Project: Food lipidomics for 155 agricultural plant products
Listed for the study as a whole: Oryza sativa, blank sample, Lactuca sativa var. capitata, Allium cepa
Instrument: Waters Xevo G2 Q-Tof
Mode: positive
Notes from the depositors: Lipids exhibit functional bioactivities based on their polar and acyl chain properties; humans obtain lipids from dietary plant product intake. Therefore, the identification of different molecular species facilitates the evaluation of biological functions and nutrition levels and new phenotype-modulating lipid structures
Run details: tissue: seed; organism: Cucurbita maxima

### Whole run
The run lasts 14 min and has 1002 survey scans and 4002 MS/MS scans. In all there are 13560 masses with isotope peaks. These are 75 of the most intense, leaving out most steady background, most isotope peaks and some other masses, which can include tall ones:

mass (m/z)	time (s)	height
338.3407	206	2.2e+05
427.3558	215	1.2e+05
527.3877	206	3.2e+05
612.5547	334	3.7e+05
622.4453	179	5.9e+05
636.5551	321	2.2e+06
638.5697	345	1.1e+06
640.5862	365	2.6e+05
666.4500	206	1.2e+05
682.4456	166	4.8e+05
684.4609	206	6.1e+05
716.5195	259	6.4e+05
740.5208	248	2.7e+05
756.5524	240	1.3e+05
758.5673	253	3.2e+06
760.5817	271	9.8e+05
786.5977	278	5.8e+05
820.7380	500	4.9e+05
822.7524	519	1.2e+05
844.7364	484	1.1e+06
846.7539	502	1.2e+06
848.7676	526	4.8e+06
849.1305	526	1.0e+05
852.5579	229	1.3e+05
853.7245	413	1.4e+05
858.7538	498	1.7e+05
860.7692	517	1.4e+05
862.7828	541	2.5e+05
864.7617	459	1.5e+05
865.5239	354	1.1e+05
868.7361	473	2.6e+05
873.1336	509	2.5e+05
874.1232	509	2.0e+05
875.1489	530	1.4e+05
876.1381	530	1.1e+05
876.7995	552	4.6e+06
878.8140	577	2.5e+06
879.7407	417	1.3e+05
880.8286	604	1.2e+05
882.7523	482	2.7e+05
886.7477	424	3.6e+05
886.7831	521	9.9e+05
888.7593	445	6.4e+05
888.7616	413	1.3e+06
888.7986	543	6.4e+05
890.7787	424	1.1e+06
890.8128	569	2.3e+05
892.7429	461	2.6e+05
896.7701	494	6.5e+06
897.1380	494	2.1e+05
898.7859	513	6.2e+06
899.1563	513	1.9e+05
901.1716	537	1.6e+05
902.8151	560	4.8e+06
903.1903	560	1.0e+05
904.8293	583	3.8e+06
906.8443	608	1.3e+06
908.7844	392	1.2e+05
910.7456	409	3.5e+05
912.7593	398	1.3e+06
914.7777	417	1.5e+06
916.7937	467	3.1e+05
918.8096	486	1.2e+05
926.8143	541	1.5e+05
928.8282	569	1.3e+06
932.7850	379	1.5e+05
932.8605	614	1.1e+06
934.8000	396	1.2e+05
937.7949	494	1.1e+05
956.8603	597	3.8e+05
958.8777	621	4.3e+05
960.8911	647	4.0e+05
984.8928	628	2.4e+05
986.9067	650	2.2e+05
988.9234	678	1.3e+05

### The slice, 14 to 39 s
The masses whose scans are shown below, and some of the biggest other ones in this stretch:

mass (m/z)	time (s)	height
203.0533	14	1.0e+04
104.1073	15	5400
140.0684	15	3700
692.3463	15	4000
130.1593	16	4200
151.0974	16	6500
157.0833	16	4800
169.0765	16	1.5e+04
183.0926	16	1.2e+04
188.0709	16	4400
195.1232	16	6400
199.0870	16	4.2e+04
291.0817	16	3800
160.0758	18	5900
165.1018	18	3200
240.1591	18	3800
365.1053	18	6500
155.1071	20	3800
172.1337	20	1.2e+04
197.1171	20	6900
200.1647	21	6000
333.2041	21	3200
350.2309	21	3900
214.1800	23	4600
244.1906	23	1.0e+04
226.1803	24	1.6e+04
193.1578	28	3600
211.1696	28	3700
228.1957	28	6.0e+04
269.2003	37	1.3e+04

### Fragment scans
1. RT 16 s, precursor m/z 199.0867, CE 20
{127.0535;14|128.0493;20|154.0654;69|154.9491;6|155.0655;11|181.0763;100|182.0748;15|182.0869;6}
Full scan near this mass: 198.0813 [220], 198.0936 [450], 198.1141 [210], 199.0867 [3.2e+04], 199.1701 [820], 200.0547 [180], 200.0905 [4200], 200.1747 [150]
C12H11N2O+; most likely C12H10N2O as [M+H]+. No structure assigned.
Annotated peaks:
  181.0763 C12H9N2+ (H2O lost)
  154.0654 C11H8N+ (CH3NO lost)
  128.0493 C9H6N+ (C3H5NO lost)
  127.0535 C10H7+ (C2H4N2O lost)
Possible structures for C12H10N2O [M+H]+ (probability):
  OCc1nccc2c1[nH]c1ccccc12: 0.19
  9H-pyrido[3,4-b]indol-3-ylmethanol, OCc1cc2c(cn1)[nH]c1ccccc12: 0.12
  something else: 0.69

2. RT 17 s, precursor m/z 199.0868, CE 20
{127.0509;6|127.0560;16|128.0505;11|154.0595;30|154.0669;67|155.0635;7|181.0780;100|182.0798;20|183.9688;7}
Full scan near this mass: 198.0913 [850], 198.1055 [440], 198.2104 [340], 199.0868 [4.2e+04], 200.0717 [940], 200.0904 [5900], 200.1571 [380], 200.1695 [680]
Tentative composition C12H11N2O+. A better scan would help confirm this. Much of the strong signal is not assigned to this ion.

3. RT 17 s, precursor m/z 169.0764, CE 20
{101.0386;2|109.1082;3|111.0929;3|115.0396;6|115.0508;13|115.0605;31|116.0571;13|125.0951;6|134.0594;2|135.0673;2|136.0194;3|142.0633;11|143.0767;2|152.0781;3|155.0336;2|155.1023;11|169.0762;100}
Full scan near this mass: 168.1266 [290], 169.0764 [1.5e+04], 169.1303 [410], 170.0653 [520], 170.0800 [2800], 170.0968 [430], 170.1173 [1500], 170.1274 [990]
Tentative composition C11H9N2+. The call may need more than this one scan.

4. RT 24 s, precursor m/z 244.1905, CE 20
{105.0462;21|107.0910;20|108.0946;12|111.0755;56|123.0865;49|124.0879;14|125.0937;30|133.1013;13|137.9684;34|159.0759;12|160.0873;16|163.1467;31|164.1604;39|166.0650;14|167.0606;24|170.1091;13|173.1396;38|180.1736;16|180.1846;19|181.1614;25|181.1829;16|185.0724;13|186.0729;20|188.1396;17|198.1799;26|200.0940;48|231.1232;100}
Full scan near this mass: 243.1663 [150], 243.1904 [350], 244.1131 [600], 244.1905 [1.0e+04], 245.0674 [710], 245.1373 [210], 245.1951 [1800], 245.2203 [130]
Tentative composition C13H26NO3+. Much of the strong signal is not assigned to this ion.

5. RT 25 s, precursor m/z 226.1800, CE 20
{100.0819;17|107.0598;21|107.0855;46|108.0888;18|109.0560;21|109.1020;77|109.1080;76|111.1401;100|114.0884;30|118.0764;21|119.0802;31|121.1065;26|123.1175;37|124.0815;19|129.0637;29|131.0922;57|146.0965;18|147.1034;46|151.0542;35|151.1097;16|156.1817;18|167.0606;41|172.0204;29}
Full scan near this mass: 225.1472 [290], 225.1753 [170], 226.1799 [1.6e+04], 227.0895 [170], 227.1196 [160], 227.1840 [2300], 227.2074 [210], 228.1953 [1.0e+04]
Tentative composition C13H24NO2+. Much of the strong signal is not assigned to this ion.

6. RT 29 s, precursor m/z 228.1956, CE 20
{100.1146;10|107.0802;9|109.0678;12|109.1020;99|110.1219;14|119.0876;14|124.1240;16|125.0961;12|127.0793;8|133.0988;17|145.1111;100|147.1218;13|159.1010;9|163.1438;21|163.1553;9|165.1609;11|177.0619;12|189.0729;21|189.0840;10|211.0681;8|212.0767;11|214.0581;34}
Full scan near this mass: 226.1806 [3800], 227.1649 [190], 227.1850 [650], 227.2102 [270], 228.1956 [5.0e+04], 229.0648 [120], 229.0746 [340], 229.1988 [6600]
Tentative composition C13H26NO2+.

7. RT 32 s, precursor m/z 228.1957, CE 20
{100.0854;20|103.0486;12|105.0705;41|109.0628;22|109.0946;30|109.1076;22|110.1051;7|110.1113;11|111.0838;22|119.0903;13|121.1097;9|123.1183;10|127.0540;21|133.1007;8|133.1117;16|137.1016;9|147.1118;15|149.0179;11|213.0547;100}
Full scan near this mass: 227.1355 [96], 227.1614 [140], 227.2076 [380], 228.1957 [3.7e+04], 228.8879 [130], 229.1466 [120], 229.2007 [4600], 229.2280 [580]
Tentative composition C13H26NO2+. Much of the strong signal is not assigned to this ion.

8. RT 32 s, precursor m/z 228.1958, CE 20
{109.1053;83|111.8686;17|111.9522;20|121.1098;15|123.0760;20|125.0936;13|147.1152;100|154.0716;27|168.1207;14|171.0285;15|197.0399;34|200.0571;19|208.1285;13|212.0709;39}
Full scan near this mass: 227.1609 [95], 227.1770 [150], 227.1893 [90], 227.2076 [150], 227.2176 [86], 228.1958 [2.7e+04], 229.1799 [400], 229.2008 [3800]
Tentative composition C13H26NO2+. Much of the strong signal is not assigned to this ion.

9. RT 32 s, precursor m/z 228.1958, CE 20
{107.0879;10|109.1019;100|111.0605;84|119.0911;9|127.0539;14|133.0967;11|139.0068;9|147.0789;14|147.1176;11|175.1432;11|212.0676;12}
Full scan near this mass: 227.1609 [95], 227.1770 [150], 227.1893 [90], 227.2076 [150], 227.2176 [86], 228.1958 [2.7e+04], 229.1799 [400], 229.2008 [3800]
Tentative composition C13H26NO2+. Much of the strong signal is not assigned to this ion.

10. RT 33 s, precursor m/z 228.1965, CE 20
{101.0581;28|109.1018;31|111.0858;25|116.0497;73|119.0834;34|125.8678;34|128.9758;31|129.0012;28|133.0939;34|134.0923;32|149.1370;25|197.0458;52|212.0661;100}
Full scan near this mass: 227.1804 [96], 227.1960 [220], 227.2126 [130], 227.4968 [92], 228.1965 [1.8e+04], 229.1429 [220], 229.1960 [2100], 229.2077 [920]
Tentative composition C13H26NO2+. A better scan would help confirm this. Much of the strong signal is not assigned to this ion.

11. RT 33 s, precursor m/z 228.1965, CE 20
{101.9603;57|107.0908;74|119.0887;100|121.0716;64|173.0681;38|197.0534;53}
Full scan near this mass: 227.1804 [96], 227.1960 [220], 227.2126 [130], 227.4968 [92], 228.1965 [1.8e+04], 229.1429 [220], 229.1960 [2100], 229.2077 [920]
Tentative composition C13H26NO2+. A better scan would help confirm this. Much of the strong signal is not assigned to this ion.

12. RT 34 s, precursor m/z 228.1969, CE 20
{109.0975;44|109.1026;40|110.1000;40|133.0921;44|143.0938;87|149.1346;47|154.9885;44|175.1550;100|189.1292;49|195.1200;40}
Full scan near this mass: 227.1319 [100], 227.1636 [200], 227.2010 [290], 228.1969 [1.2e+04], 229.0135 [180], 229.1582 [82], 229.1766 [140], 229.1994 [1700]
Tentative composition C13H26NO2+. A better scan would help confirm this. Much of the strong signal is not assigned to this ion.

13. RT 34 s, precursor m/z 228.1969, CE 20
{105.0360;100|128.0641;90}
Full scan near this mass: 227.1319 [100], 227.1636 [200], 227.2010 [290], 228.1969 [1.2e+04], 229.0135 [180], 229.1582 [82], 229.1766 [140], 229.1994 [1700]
Ion formula C13H26NO2+; adduct and structure open. A better scan would help confirm this. Much of the strong signal is not assigned to this ion.

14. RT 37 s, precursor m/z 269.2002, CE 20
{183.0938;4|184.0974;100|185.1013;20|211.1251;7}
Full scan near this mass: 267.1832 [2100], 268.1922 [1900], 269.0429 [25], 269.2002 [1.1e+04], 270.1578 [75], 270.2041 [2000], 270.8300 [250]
Ion formula C18H25N2+; adduct and structure open. A better scan would help confirm this. Much of the strong signal is not assigned to this ion.

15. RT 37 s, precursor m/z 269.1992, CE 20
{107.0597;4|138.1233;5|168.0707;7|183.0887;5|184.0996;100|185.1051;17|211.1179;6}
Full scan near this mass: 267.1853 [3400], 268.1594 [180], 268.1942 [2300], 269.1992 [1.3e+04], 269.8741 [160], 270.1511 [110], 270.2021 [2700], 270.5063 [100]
C18H24N2, seen as [M+H]+; assigned to 6PPD, CC(C)CC(C)Nc1ccc(Nc2ccccc2)cc1. Likely class: Organonitrogen compounds. A better scan would help confirm this.
Annotated peaks:
  184.0996 C12H12N2+•
  107.0597 C6H7N2+
Possible structures for C18H24N2 [M+H]+ (probability):
  6PPD, CC(C)CC(C)Nc1ccc(Nc2ccccc2)cc1: 0.93
  something else: 0.07

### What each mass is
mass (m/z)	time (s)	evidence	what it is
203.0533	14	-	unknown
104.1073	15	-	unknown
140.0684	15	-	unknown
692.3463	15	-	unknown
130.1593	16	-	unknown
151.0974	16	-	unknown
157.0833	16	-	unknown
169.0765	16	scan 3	tentatively C11H9N2+
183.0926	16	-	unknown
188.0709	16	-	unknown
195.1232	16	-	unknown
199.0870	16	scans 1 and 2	probably C12H10N2O [M+H]+
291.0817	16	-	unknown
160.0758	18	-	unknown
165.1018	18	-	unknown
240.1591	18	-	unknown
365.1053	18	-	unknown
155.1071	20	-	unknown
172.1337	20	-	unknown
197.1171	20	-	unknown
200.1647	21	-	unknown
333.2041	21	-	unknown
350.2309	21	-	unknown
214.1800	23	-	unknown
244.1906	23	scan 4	tentatively C13H26NO3+ (the spectrum may be mixed)
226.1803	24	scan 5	tentatively C13H24NO2+ (the spectrum may be mixed)
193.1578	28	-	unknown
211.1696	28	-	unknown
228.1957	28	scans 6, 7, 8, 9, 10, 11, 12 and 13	tentatively C13H26NO2+
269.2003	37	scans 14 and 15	likely 6PPD, C18H24N2 [M+H]+, usually a lab contaminant